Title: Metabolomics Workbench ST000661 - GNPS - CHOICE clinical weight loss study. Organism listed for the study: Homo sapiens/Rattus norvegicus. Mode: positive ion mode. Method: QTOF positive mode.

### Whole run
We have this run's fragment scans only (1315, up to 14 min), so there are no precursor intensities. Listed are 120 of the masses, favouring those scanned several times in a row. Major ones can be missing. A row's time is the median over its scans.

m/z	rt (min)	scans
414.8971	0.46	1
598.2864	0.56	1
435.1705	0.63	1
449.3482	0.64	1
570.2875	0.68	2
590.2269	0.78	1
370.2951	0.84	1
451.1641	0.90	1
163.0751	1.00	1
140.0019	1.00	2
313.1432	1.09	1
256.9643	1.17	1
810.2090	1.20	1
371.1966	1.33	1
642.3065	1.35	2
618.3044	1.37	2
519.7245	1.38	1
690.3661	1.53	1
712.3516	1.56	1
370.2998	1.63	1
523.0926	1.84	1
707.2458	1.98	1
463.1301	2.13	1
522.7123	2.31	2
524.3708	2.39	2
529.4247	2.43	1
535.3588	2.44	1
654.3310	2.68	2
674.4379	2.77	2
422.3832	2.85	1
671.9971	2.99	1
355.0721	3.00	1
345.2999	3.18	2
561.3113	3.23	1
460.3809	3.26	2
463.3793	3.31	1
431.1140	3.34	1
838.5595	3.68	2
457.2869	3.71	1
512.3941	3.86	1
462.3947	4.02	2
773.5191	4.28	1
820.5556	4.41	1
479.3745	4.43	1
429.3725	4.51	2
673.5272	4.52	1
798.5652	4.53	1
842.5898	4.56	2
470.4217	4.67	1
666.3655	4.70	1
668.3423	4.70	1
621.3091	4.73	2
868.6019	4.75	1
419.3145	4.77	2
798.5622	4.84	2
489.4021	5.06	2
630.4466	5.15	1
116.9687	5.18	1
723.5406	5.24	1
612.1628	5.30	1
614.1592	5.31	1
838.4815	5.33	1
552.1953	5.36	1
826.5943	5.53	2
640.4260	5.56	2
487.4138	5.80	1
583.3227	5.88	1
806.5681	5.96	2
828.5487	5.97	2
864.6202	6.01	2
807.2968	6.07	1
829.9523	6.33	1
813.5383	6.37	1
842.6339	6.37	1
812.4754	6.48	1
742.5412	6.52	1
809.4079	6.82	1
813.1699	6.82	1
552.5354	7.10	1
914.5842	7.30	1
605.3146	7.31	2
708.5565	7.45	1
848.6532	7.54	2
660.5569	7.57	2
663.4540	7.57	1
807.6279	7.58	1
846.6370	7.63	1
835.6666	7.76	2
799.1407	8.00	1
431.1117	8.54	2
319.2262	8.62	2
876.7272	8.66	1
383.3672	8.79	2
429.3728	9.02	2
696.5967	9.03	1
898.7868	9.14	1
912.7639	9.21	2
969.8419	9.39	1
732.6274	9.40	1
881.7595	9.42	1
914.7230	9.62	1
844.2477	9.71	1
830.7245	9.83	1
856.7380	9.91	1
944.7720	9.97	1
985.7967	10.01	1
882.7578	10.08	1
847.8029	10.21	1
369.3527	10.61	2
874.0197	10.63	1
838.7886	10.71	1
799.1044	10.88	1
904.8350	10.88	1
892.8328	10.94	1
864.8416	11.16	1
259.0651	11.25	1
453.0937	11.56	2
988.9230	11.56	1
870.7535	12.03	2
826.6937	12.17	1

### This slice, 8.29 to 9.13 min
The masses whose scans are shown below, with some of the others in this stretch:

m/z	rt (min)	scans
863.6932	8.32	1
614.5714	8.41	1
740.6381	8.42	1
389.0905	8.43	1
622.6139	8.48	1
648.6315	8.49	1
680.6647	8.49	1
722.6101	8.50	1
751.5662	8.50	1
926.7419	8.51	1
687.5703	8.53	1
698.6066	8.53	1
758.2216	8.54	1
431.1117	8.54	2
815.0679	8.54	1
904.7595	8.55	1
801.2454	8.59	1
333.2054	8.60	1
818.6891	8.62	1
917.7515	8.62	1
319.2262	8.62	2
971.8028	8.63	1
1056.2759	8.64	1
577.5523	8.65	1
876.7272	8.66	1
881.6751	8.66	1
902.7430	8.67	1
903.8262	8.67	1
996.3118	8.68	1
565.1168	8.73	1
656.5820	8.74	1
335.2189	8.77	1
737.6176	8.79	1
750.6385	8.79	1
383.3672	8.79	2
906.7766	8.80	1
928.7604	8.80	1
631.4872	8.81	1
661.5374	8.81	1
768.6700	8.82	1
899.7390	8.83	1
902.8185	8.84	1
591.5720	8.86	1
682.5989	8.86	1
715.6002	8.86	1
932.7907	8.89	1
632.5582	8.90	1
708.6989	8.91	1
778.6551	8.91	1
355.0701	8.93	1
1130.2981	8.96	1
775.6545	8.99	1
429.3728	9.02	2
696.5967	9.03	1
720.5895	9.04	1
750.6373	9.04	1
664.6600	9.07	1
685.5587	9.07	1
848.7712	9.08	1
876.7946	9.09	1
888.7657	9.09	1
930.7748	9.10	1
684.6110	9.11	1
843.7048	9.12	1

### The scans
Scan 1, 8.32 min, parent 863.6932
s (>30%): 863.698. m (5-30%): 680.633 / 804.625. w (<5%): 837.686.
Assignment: Lipid SM 44:2;O2 (C49H97N2O6P, [M+Na]+); chains and positions are not fixed.
Peak assignments:
  863.698: C49H97N2NaO6P+ precursor
  804.625: C46H88NNaO6P+ (C3H9N lost)

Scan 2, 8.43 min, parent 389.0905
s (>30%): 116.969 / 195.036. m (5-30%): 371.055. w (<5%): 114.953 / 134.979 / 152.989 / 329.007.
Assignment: Ion C18H15F2N4O2S+, likely [M+H]+ of C18H14F2N4O2S; structure open.
Peak assignments:
  371.055: C18H11F2N3O2S+•
  116.969: C3FNOS+•
Candidates for C18H14F2N4O2S [M+H]+, with the chance of each:
  CCOc1ccc2nc(NC(=O)c3ccc4nc(C(F)F)[nH]c4c3)sc2c1 (0.43)
  none of these (0.57)

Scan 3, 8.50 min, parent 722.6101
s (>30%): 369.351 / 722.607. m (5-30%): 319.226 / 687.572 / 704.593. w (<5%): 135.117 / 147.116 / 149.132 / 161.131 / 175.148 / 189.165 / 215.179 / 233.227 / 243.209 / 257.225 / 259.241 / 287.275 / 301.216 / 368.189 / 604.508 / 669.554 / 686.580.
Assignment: Lipid CE 20:4;O2 (C47H76O4, [M+NH4]+); chains and positions are not fixed.
Peak assignments:
  722.607: C47H80NO4+ precursor
  704.593: C47H78NO3+ (H2O lost)
  687.572: C47H75O3+ (H2O + NH3 lost)
  369.351: C27H45+
  319.226: C20H31O3+

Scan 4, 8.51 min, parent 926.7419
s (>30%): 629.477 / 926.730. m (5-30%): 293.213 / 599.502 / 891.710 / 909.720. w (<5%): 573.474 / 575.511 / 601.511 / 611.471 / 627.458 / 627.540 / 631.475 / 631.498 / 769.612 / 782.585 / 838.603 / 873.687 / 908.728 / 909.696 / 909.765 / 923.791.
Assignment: Composition C55H101NNaO8+; not identified further. This ion alone may not settle the call.
Peak assignments:
  909.720: C55H98NaO8+ (NH3 lost)
  782.585: C46H81NNaO7+ (C9H20O lost)
  293.213: C18H29O3+

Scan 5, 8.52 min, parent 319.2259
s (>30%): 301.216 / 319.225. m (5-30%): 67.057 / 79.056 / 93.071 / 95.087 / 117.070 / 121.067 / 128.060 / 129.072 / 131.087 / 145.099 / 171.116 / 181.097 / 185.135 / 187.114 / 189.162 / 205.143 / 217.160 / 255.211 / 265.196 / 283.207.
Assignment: Composition C20H31O3+; not identified further.
Peak assignments:
  319.225: C20H31O3+ precursor
  301.216: C20H29O2+ (H2O lost)
  283.207: C20H27O+ (2 H2O lost)
  265.196: C20H25+ (3 H2O lost)
  255.211: C19H27+ (CH2O2 + H2O lost)
  217.160: C15H21O+ (C5H10O2 lost)
  171.116: C13H15+ (C7H16O3 lost)
  131.087: C10H11+ (C10H20O3 lost)
  117.070: C9H9+
  93.071: C7H9+

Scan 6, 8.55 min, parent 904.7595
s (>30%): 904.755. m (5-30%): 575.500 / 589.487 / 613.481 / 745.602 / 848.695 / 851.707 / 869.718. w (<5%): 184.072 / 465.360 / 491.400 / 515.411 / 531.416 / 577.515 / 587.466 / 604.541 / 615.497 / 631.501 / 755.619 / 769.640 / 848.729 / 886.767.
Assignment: Composition C55H102NO8+; not identified further. Class: Glycerolipids.
Peak assignments:
  904.755: C55H102NO8+ precursor
  869.718: C55H97O7+ (H2O + NH3 lost)
  851.707: C55H95O6+ (2 H2O + NH3 lost)
  848.729: C52H98NO7+ (C3H4O lost)
  848.695: C51H94NO8+ (C4H8 lost)
  745.602: C46H81O7+ (C9H21NO lost)
  615.497: C39H67O5+
  604.541: C39H72O4+•
  589.487: C37H65O5+
  587.466: C37H63O5+
  577.515: C37H69O4+
  575.500: C37H67O4+
  515.411: C33H55O4+
  491.400: C30H53NO4+•

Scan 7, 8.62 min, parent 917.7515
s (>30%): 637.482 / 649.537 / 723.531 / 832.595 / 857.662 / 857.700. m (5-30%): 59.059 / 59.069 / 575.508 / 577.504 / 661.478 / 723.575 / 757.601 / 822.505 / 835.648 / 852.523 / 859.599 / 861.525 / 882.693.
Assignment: Tentative composition C55H101N2O8+. This ion alone may not settle the call.

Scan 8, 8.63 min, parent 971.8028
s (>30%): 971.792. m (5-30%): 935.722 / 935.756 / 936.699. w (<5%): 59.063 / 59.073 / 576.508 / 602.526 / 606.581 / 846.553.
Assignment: Tentative composition C59H107N2O8+. This ion alone may not settle the call.
Peak assignments:
  971.792: C59H107N2O8+ precursor
  935.756: C59H101NO7+•
  606.581: C39H76NO3+

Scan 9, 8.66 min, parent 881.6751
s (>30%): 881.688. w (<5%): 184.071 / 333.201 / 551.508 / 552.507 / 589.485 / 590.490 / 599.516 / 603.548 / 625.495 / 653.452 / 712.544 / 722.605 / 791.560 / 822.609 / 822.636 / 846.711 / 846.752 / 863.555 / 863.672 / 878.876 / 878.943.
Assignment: Probably PC 42:5, C50H90NO8P, as [M+NH4]+.
Peak assignments:
  822.636: C48H89NO7P+ (C2H5NO lost)
  822.609: C48H87O8P+•
  712.544: C41H77O7P+•
  653.452: C37H66O7P+
  590.490: C33H69NO5P+

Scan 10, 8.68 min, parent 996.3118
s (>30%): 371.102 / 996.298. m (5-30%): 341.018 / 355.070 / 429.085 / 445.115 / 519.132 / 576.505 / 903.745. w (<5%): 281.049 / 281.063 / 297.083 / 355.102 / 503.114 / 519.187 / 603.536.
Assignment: Likely siloxane background ion.

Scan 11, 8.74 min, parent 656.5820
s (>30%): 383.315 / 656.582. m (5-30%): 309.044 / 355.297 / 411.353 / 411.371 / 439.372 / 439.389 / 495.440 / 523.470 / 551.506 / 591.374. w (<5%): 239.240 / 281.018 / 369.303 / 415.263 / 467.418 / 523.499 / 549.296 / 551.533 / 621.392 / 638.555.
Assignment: Tentative composition C39H78NO6+.
Peak assignments:
  656.582: C39H78NO6+ precursor
  523.470: C33H63O4+ (C6H15NO2 lost)
  495.440: C31H59O4+ (C8H19NO2 lost)
  383.315: C23H43O4+
  355.297: C25H39O+

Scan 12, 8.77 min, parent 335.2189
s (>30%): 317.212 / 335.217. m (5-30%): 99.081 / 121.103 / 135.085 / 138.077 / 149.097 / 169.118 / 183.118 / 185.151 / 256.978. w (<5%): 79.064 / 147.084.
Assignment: By mass alone: 99.081 C6H11O+. No confident formula. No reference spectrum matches.

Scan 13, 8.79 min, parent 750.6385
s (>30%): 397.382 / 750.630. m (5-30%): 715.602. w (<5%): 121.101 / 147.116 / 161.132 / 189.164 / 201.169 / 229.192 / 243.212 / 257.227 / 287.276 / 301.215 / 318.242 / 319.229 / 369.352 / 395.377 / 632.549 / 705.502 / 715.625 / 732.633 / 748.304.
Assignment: Losses from the precursor: H2O + NH3 to 715.602. Ranked ion formulas (unconfirmed): C49H84NO4+, score 0.41. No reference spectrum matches.

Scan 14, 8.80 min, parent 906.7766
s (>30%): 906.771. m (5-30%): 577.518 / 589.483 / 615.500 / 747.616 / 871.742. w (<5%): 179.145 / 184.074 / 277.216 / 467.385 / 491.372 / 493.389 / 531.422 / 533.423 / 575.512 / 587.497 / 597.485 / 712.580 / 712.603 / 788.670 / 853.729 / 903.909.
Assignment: Tentative composition C55H104NO8+.
Peak assignments:
  906.771: C55H104NO8+ precursor
  871.742: C55H99O7+ (H2O + NH3 lost)
  853.729: C55H97O6+ (2 H2O + NH3 lost)
  747.616: C46H83O7+ (C9H21NO lost)
  589.483: C37H65O5+
  577.518: C37H69O4+
  533.423: C33H57O5+
  493.389: C30H53O5+
  491.372: C30H51O5+
  277.216: C18H29O2+

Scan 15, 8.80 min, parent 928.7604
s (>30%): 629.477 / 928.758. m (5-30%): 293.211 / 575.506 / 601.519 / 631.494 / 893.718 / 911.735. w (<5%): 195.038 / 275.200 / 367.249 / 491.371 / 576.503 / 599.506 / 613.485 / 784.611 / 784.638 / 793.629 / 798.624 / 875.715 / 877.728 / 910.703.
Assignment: Composition C55H103NNaO8+; not identified further. This ion alone may not settle the call.
Peak assignments:
  928.758: C55H103NNaO8+ precursor
  911.735: C55H100NaO8+ (NH3 lost)
  798.624: C47H85NNaO7+ (C8H18O lost)
  629.477: C37H66NaO6+
  613.485: C37H66NaO5+
  575.506: C37H67O4+

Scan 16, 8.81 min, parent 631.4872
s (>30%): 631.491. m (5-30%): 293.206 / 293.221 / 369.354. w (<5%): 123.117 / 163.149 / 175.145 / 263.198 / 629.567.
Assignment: By mass alone: 163.149 C12H19+, 123.117 C9H15+. No confident formula. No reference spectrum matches.

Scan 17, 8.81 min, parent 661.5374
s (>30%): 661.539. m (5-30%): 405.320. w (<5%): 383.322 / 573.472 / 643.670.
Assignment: Tentative composition C39H74NaO6+. This scan alone may not settle the call.

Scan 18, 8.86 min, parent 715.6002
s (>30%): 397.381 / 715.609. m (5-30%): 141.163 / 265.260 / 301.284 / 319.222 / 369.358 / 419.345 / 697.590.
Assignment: Losses from the precursor: H2O to 697.590. By mass alone: 141.163 C10H21+. No confident formula. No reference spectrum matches.

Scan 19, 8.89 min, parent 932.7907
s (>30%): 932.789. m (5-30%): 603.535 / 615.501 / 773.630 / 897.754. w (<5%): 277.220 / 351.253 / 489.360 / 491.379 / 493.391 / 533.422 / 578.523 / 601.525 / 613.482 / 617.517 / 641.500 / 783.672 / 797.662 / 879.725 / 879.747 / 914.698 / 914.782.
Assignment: Tentative composition C57H106NO8+.
Peak assignments:
  932.789: C57H106NO8+ precursor
  914.782: C57H104NO7+ (H2O lost)
  897.754: C57H101O7+ (H2O + NH3 lost)
  879.747: C57H99O6+ (2 H2O + NH3 lost)
  783.672: C47H91O8+ (C10H15N lost)
  773.630: C48H85O7+ (C9H21NO lost)
  641.500: C37H69O8+
  617.517: C39H69O5+
  615.501: C39H67O5+
  603.535: C39H71O4+
  533.422: C33H57O5+
  493.391: C30H53O5+
  489.360: C30H49O5+
  351.253: C21H35O4+

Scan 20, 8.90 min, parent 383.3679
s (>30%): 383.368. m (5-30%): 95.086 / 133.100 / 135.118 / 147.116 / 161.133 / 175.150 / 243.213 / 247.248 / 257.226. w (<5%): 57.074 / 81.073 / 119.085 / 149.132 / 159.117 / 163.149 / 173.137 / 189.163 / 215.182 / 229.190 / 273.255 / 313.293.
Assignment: Composition C28H47+; not identified further. This scan alone may not settle the call.

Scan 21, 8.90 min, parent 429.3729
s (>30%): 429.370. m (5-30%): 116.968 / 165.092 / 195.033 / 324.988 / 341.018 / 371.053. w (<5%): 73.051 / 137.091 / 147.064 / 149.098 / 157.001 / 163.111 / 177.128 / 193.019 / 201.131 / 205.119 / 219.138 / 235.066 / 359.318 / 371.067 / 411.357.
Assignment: Composition C29H49O2+; not identified further.

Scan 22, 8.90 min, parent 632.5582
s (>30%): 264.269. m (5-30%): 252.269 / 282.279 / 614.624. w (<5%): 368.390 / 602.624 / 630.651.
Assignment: Ranked ion formulas (unconfirmed): C40H74NO4+, score 0.29. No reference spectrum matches.

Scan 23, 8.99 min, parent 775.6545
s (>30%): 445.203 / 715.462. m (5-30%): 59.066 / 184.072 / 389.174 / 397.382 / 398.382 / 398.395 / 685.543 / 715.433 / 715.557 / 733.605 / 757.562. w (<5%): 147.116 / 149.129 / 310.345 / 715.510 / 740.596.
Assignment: Tentative composition C47H87N2O6+. This ion alone may not settle the call.

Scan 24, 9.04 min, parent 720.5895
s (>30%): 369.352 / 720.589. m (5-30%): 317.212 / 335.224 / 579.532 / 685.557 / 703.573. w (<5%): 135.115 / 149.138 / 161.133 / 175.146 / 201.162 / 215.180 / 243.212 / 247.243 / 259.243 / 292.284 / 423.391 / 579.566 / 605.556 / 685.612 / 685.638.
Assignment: [M+NH4]+ of C47H74O4; best candidate, uncertain: CCCCCC(O)C=CC1C(=O)C=CC1CC=CCCCC(=O)OC1CCC2(C)C(=CCC3C2CCC2(C)C(C(C)CCCC(C)C)CCC32)C1.
Peak assignments:
  720.589: C47H78NO4+ precursor
  685.557: C47H73O3+ (H2O + NH3 lost)
  579.532: C37H71O4+ (C10H7N lost)
  369.352: C27H45+
  317.212: C20H29O3+
  161.133: C12H17+
Candidates for C47H74O4 [M+NH4]+, with the chance of each:
  CCCCCC(O)C=CC1C(=O)C=CC1CC=CCCCC(=O)OC1CCC2(C)C(=CCC3C2CCC2(C)C(C(C)CCCC(C)C)CCC32)C1 (0.60)
  none of these (0.40)

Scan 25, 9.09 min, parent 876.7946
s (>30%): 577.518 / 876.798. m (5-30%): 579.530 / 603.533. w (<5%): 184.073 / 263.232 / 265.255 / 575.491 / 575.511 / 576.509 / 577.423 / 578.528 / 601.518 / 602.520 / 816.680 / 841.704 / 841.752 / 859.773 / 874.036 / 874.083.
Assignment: C55H106NO6+ fits the precursor's mass; [M+NH4]+ of C55H102O6. Structure not assigned.
Peak assignments:
  876.798: C55H106NO6+ precursor
  603.533: C39H71O4+
  577.518: C37H69O4+
  576.509: C37H68O4+•

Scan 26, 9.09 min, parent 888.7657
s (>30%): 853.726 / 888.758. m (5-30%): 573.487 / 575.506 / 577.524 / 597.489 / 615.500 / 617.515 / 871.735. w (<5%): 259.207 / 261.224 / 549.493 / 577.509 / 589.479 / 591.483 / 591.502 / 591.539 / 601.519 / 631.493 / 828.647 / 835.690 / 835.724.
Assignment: Ion C55H102NO7+, likely [M+NH4]+ of C55H98O7; structure open. Class: Glycerolipids.
Peak assignments:
  888.758: C55H102NO7+ precursor
  871.735: C55H99O7+ (NH3 lost)
  853.726: C55H97O6+ (H2O + NH3 lost)
  631.493: C39H67O6+
  617.515: C39H69O5+
  615.500: C39H67O5+
  577.524: C37H69O4+
  575.506: C37H67O4+
  573.487: C37H65O4+

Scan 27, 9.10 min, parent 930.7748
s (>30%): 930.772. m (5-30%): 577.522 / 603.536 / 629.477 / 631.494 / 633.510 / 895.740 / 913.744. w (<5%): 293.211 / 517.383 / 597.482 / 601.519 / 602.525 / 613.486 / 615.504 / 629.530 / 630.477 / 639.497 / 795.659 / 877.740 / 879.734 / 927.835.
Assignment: Composition C57H104NO8+; not identified further.
Peak assignments:
  930.772: C57H104NO8+ precursor
  913.744: C57H101O8+ (NH3 lost)
  895.740: C57H99O7+ (H2O + NH3 lost)
  879.734: C56H97NO6+•
  633.510: C39H69O6+
  631.494: C39H67O6+
  630.477: C38H64NO6+
  629.477: C39H65O6+
  613.486: C39H65O5+
  603.536: C39H71O4+
  602.525: C39H70O4+•
  601.519: C39H69O4+
  293.211: C18H29O3+

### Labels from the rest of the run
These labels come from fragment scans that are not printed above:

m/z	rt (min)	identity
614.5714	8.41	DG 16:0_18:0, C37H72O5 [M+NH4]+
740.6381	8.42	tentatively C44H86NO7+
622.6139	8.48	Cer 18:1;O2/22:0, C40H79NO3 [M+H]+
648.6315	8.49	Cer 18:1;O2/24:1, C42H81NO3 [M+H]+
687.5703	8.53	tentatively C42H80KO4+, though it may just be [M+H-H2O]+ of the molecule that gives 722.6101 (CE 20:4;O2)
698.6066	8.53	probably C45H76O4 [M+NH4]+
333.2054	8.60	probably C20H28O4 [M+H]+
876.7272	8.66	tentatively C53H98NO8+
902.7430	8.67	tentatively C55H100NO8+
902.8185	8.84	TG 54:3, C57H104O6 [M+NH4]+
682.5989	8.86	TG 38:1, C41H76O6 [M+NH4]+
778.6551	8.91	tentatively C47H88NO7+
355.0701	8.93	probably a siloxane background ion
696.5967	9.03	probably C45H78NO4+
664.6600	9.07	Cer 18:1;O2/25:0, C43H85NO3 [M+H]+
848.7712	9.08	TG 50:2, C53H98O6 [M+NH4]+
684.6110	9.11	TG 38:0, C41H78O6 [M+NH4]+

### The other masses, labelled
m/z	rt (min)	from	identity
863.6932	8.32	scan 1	SM 44:2;O2, C49H97N2O6P [M+Na]+
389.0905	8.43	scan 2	probably C18H14F2N4O2S [M+H]+
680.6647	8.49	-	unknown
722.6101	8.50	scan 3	CE 20:4;O2, C47H76O4 [M+NH4]+
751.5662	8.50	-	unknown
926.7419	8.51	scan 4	probably C55H101NNaO8+
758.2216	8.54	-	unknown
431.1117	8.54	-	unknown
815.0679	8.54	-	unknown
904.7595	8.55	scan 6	C55H102NO8+
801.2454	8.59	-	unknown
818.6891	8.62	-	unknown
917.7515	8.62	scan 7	tentatively C55H101N2O8+
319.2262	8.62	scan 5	C20H31O3+
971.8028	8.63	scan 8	tentatively C59H107N2O8+
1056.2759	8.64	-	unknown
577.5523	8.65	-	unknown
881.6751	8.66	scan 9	likely PC 42:5, C50H90NO8P [M+NH4]+
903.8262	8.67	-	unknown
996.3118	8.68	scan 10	probably a siloxane background ion
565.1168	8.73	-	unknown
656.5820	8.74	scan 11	tentatively C39H78NO6+
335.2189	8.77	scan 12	unknown
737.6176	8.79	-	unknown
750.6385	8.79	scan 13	unknown
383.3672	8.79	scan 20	probably C28H47+
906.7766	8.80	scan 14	tentatively C55H104NO8+
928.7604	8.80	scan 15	probably C55H103NNaO8+
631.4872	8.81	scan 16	unknown
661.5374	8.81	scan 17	tentatively C39H74NaO6+
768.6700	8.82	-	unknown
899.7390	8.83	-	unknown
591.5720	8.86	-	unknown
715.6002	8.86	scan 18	unknown
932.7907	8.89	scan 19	tentatively C57H106NO8+
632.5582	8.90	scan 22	unknown
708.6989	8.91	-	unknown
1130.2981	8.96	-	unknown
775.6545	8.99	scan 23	tentatively C47H87N2O6+
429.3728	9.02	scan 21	probably C29H49O2+
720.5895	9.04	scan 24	tentatively CCCCCC(O)C=CC1C(=O)C=CC1CC=CCCCC(=O)OC1CCC2(C)C(=CCC3C2CCC2(C)C(C(C)CCCC(C)C)CCC32)C1, C47H74O4 [M+NH4]+
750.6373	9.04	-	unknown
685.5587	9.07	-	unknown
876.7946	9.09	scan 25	probably C55H102O6 [M+NH4]+
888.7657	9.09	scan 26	probably C55H98O7 [M+NH4]+
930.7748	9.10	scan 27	C57H104NO8+
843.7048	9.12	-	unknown